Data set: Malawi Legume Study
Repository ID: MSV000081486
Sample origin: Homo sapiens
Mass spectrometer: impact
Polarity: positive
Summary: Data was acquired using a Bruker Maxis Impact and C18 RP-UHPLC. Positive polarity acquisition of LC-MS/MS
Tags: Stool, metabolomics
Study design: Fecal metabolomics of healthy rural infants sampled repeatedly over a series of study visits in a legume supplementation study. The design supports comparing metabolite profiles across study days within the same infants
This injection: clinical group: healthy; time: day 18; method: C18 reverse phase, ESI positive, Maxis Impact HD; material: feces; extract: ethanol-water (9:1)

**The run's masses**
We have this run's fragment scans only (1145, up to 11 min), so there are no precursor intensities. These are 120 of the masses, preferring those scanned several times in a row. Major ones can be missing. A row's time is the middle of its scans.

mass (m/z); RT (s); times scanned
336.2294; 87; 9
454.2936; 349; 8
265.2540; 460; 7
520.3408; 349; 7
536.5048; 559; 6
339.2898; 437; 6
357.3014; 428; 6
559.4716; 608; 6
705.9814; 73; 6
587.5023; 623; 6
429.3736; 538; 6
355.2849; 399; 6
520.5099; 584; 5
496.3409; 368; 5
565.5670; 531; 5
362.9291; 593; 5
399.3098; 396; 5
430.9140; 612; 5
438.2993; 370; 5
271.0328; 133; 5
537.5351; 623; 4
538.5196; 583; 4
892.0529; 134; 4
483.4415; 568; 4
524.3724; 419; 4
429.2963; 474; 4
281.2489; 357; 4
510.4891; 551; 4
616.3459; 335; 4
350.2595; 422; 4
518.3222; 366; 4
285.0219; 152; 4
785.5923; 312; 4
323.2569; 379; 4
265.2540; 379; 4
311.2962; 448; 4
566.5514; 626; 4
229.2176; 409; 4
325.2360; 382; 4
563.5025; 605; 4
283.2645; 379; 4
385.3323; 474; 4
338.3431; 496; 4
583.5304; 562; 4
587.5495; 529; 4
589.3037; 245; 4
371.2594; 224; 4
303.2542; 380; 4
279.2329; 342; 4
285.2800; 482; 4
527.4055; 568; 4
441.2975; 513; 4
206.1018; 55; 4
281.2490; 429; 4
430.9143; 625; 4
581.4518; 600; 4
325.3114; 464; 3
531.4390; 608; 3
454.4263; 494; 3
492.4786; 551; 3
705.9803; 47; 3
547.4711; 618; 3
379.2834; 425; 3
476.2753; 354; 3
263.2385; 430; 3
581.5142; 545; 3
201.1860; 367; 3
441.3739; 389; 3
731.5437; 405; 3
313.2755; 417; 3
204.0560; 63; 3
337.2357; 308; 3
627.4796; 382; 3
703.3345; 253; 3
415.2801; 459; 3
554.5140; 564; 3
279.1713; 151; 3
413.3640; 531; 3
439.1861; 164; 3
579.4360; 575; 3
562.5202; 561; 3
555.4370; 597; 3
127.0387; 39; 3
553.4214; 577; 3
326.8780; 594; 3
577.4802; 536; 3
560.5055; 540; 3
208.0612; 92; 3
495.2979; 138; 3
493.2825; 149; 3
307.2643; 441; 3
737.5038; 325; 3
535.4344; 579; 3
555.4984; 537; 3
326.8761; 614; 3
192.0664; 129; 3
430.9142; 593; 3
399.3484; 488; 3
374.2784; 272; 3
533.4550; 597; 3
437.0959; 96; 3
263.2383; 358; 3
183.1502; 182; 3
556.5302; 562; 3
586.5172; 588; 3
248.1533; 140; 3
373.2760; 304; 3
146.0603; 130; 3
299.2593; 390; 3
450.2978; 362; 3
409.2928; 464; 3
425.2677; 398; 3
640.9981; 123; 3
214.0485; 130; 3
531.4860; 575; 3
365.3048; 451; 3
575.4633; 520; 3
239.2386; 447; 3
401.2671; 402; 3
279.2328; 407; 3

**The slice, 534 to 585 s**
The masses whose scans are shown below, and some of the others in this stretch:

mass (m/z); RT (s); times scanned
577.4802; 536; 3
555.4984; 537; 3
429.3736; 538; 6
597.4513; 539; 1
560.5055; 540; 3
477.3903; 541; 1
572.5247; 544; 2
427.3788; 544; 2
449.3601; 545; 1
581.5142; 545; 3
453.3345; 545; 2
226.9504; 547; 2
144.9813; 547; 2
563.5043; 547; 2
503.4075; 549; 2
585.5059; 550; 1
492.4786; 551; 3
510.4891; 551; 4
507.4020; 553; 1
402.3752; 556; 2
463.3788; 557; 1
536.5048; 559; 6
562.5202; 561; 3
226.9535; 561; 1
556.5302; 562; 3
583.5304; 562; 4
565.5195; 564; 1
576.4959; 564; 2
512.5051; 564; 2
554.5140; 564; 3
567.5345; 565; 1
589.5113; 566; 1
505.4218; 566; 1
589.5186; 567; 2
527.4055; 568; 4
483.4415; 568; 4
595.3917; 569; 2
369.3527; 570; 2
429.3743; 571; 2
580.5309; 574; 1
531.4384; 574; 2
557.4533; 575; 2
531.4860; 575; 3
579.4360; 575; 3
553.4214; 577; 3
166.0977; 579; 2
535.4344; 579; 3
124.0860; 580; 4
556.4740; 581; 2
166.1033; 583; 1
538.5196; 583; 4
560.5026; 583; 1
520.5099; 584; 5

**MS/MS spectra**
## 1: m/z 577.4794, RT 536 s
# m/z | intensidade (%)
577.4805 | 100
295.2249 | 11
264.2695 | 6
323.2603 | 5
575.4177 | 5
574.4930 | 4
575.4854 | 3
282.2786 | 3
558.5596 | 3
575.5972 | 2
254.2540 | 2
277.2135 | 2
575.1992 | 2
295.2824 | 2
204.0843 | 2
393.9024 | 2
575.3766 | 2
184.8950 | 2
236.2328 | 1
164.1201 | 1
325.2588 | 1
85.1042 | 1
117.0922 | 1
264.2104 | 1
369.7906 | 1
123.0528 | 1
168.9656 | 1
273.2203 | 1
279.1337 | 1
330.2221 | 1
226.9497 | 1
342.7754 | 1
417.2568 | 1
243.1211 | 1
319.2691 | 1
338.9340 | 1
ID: Best ion formula, uncertain: C34H66NaO5+. A better scan would help confirm this.

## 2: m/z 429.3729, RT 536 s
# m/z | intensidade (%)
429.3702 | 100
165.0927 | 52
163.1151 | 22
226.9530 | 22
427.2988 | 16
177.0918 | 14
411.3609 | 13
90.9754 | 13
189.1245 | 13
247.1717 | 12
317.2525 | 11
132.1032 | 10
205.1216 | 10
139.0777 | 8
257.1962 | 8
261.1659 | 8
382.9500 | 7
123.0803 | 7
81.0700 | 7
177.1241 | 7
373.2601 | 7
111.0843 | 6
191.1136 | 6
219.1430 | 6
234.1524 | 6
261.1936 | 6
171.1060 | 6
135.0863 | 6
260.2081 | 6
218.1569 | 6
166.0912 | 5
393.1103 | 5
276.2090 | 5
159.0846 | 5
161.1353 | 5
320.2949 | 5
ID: Best ion formula, uncertain: C29H49O2+. Some main peaks are unassigned, so the spectrum may be mixed.

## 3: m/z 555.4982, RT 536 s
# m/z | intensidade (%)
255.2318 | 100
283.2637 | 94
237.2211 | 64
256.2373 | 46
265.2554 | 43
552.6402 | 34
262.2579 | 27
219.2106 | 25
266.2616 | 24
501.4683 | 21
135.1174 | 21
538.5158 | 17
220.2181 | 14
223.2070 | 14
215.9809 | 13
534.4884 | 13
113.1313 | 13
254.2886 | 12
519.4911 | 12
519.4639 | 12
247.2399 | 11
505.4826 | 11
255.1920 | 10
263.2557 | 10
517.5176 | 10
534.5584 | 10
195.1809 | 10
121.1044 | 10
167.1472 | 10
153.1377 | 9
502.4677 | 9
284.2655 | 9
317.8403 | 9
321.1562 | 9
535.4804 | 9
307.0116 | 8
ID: Best ion formula, uncertain: C34H67O5+.
Peaks: 113.1313: C8H17+; 135.1174: C10H15+; 219.2106: C16H27+; 223.2070: C15H27O+; 237.2211: C16H29O+; 247.2399: C18H31+; 255.2318: C16H31O2+; 283.2637: C18H35O2+; 501.4683: C34H61O2+
Possible structures for C34H66O5 [M+H]+ (probability): 11-(11-hydroxyhexadecanoyloxy)octadecanoic acid, CCCCCCCC(CCCCCCCCCC(=O)O)OC(=O)CCCCCCCCCC(O)CCCCC 40%; 16-(18-hydroxyoctadecanoyloxy)hexadecanoic acid, O=C(O)CCCCCCCCCCCCCCCOC(=O)CCCCCCCCCCCCCCCCCO 5%; 16-hexadecanoyloxy-17-methoxyheptadecanoic acid, CCCCCCCCCCCCCCCC(=O)OC(CCCCCCCCCCCCCCC(=O)O)COC 3%; something else 52%

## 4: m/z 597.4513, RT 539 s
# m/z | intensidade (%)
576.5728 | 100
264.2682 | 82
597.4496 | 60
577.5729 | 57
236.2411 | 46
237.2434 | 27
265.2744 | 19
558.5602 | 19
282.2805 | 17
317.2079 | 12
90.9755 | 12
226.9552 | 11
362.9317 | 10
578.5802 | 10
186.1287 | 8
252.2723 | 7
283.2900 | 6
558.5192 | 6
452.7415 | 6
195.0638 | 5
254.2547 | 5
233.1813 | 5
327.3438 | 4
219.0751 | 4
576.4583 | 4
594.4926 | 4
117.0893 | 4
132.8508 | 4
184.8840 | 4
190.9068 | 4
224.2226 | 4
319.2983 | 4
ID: Best ion formula, uncertain: C36H62NaO5+. This ion alone may not settle the call. Some main peaks are unassigned, so the spectrum may be mixed.

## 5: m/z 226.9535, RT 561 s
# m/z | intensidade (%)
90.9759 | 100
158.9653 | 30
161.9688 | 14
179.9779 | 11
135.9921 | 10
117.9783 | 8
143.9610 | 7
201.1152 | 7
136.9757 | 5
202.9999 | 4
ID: Likely salt cluster ion.

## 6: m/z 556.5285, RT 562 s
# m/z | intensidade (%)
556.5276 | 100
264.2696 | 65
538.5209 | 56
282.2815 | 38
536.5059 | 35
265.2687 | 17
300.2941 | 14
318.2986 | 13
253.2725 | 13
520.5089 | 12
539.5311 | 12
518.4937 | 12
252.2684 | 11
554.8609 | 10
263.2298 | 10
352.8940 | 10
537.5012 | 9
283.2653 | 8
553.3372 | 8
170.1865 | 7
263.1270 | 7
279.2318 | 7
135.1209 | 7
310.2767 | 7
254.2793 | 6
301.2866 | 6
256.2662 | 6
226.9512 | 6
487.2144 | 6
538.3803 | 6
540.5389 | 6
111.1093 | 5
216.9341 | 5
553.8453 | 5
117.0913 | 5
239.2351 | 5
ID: Ion formula C34H70NO4+; adduct and structure open. A better scan would help confirm this.

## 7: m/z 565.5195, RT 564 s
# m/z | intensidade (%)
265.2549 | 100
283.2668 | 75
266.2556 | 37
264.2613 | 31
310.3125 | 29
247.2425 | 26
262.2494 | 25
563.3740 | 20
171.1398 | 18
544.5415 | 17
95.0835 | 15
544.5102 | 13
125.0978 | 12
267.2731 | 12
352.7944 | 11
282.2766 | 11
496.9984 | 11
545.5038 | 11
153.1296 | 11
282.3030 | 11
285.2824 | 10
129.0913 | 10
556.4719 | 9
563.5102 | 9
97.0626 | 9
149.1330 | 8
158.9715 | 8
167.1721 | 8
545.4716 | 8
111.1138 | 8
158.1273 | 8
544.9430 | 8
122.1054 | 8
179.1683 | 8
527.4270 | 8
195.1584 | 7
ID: Ion formula C36H69O4+; adduct and structure open. Some main peaks are unassigned, so the spectrum may be mixed.

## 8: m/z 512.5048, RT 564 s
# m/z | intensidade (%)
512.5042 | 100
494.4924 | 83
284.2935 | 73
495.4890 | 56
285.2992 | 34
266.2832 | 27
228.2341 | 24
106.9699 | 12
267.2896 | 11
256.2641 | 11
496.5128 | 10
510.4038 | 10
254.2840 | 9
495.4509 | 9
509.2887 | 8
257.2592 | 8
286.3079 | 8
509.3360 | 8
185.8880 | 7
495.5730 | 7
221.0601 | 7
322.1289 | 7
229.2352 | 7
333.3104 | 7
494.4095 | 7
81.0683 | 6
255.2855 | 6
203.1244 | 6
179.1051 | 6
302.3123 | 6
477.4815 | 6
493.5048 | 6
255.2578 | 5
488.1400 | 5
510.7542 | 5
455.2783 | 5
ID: C32H66NO3+; most likely C32H65NO3 as [M+H]+. No structure assigned. Class: Sphingolipids. A better scan would help confirm this.
Peaks: 254.2840: C17H36N+; 256.2641: C16H34NO+; 266.2832: C18H36N+; 284.2935: C18H38NO+; 494.4924: C32H64NO2+; 512.5042: C32H66NO3+ precursor

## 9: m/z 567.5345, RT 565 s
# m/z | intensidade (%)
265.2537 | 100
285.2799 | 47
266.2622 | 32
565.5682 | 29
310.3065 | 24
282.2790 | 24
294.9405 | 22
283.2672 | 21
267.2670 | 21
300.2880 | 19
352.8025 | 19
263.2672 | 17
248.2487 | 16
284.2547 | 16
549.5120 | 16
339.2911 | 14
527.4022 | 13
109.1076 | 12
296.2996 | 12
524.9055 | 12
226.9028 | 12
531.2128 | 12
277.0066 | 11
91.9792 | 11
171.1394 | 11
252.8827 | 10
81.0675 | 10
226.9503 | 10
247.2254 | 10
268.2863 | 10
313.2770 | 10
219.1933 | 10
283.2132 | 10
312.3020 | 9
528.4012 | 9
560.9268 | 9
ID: Best ion formula, uncertain: C36H71O4+. Some main peaks are unassigned, so the spectrum may be mixed.

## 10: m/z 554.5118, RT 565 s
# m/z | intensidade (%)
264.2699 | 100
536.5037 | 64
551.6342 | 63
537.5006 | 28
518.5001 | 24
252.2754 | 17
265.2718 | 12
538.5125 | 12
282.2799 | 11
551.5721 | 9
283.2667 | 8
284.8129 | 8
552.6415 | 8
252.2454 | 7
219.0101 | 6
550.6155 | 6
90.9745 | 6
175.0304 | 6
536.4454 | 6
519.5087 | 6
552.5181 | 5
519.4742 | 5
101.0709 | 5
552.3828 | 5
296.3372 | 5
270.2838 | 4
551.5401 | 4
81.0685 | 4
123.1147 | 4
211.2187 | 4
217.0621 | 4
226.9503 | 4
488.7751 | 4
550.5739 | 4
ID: C34H68NO4+; most likely C34H67NO4 as [M+H]+. No structure assigned. A better scan would help confirm this.
Peaks: 264.2699: C18H34N+; 282.2799: C18H36NO+; 519.4742: C34H63O3+; 536.5037: C34H66NO3+

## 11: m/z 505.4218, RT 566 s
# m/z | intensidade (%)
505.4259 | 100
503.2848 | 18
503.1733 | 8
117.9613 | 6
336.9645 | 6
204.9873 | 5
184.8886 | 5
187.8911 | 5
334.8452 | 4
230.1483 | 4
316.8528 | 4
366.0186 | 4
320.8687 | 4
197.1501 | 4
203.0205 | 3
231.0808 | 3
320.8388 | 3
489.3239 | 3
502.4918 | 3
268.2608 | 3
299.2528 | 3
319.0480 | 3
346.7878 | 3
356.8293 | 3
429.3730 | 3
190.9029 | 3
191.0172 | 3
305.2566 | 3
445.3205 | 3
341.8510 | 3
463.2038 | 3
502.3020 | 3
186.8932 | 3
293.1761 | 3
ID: Best ion formula, uncertain: C30H58NaO4+. This ion alone may not settle the call.

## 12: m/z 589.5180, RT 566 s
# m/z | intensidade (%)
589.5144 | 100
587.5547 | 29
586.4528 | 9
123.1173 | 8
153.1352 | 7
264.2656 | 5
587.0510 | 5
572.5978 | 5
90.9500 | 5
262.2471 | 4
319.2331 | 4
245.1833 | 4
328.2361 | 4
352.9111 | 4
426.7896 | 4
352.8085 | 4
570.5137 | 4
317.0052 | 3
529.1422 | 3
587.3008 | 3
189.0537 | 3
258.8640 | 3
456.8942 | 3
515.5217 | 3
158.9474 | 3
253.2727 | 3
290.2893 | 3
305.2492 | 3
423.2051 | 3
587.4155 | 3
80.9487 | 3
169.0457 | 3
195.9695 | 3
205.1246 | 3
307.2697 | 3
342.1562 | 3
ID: Best ion formula, uncertain: C36H70NaO4+. A better scan would help confirm this.

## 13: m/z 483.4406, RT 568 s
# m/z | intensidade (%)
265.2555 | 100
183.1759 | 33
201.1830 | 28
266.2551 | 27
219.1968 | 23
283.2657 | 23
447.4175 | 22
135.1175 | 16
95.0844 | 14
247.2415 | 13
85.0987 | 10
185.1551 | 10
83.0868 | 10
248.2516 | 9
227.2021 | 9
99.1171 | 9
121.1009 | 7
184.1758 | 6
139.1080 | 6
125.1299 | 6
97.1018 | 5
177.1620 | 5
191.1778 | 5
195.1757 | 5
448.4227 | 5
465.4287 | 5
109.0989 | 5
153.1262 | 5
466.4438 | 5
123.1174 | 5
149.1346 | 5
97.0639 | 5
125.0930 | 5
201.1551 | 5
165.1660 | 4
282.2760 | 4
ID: Ion formula C30H59O4+; adduct and structure open. A better scan would help confirm this.

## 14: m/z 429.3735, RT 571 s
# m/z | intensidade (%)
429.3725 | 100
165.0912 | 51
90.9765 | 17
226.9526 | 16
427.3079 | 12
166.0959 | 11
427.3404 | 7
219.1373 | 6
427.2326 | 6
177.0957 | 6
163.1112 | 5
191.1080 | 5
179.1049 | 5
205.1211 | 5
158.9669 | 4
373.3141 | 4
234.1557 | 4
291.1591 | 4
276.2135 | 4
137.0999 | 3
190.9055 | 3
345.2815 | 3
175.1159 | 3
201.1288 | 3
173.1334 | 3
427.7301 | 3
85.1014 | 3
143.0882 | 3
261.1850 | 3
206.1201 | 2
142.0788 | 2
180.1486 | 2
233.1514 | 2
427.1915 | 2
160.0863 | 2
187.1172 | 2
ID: Ion formula C29H49O2+; adduct and structure open.

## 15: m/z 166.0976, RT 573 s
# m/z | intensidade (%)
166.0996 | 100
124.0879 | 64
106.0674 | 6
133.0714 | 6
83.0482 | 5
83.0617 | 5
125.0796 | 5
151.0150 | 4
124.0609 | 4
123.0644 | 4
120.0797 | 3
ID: Ranked ion formulas (unconfirmed): C8H12N3O+ 0.17. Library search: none.

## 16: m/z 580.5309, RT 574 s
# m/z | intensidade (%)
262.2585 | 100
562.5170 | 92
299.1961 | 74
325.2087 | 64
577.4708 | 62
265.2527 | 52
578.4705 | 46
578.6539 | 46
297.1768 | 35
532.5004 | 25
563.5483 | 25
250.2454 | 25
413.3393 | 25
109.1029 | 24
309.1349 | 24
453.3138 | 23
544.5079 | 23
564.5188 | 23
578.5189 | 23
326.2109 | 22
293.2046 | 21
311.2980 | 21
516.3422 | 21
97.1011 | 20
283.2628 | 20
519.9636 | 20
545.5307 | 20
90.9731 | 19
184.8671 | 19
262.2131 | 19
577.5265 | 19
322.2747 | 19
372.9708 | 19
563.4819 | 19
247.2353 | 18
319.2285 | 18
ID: Best ion formula, uncertain: C36H70NO4+. Some main peaks are unassigned, so the spectrum may be mixed.

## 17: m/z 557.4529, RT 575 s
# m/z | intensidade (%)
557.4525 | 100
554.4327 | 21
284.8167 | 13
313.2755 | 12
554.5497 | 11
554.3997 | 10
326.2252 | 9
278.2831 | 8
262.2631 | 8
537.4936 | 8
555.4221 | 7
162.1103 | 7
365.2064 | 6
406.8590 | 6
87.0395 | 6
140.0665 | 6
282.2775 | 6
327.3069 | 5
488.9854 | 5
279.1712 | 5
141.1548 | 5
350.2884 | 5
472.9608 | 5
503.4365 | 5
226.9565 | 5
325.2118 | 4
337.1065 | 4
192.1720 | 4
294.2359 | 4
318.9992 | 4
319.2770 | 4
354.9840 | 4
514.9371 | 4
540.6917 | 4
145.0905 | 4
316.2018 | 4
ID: Best ion formula, uncertain: C34H62NaO4+. This ion alone may not settle the call.

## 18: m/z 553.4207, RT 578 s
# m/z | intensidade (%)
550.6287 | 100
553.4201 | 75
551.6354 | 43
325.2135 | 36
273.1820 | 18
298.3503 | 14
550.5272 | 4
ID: Best ion formula, uncertain: C34H58NaO4+. Some main peaks are unassigned, so the spectrum may be mixed.

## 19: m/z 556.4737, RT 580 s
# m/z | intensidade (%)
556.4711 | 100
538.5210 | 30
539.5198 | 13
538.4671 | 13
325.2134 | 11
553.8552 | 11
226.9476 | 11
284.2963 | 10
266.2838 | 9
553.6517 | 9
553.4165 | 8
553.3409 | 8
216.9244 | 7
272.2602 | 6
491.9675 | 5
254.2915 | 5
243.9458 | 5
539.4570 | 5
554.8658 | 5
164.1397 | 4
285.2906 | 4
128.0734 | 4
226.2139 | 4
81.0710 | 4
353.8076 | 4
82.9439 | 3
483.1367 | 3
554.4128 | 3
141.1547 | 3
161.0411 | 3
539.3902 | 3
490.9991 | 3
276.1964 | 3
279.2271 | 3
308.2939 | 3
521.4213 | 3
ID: Best ion formula, uncertain: C36H62NO3+. A better scan would help confirm this.

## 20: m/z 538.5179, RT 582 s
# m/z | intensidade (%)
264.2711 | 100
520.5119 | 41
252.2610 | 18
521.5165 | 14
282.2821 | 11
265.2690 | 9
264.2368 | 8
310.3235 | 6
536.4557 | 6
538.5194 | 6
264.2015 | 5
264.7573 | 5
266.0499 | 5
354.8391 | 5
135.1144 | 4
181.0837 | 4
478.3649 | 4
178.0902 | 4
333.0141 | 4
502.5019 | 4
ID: Best ion formula, uncertain: C34H68NO3+.

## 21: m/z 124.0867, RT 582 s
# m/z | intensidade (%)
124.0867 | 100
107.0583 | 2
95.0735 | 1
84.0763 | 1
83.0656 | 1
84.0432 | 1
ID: C6H10N3+; most likely C6H9N3 as [M+H]+. No structure assigned.

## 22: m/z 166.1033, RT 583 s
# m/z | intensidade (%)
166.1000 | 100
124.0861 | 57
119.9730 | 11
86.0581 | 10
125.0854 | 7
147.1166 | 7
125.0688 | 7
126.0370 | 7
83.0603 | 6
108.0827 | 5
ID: No confident formula. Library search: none.

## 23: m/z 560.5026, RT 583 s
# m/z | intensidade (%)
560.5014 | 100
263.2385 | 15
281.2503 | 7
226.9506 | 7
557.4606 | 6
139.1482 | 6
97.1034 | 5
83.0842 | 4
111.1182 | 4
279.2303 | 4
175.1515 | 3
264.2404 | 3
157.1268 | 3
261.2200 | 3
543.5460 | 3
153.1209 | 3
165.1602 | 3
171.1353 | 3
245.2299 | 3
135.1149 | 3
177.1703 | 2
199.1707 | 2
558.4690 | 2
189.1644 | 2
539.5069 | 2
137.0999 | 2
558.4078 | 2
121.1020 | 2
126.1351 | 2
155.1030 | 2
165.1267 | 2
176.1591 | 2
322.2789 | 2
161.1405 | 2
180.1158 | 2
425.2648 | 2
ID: Best ion formula, uncertain: C36H66NO3+. A better scan would help confirm this.

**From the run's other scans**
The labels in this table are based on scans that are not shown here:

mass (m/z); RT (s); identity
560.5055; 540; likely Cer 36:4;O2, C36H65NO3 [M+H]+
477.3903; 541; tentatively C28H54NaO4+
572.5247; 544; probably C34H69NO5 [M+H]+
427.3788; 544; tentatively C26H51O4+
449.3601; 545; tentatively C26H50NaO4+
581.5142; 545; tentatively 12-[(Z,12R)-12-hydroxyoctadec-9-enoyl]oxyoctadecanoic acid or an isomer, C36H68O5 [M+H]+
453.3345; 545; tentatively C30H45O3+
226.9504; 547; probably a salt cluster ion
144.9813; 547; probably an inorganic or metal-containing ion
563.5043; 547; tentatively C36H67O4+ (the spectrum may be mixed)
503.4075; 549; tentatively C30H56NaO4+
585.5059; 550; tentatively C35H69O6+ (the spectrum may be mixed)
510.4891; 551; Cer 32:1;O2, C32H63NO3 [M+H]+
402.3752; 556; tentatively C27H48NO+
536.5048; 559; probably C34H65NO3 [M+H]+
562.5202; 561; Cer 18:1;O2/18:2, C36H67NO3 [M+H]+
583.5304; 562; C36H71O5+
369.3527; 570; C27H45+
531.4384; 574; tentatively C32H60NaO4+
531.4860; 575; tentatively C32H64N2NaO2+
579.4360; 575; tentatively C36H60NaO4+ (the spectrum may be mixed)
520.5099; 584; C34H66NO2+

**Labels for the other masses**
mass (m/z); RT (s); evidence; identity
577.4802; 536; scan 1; tentatively C34H66NaO5+
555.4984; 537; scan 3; tentatively C34H67O5+
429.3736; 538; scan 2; tentatively C29H49O2+ (the spectrum may be mixed)
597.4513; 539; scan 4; tentatively C36H62NaO5+ (the spectrum may be mixed)
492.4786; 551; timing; probably [M+H-H2O]+ of the molecule that gives 510.4891 (Cer 32:1;O2)
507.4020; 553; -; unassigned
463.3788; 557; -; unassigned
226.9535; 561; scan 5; probably a salt cluster ion
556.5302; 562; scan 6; probably C34H70NO4+
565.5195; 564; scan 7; probably C36H69O4+ (the spectrum may be mixed)
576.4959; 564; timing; probably [M+Na]+ of the molecule that gives 554.5140 (C34H67NO4)
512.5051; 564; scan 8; probably C32H65NO3 [M+H]+
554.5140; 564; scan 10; probably C34H67NO4 [M+H]+
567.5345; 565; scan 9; tentatively C36H71O4+ (the spectrum may be mixed)
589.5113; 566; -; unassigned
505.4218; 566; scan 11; tentatively C30H58NaO4+
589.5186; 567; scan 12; tentatively C36H70NaO4+
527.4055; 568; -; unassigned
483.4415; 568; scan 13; probably C30H59O4+
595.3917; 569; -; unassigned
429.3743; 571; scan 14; probably C29H49O2+
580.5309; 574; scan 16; tentatively C36H70NO4+ (the spectrum may be mixed)
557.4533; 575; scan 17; tentatively C34H62NaO4+
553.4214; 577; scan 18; tentatively C34H58NaO4+ (the spectrum may be mixed)
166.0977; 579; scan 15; unassigned
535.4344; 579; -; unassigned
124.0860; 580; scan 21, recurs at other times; probably C6H9N3 [M+H]+ (perhaps background, or a peak's tail)
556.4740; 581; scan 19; tentatively C36H62NO3+
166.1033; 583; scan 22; unassigned
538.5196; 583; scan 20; tentatively C34H68NO3+
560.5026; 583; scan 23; tentatively C36H66NO3+

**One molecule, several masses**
- At 551 s, 2 masses probably come from one molecule, Cer 32:1;O2 (C32H63NO3): 510.4891 [M+H]+ and 492.4786 [M+H-H2O]+.
- At 564 s, 2 masses probably come from one molecule, C34H67NO4: 554.5140 [M+H]+ and 576.4959 [M+Na]+.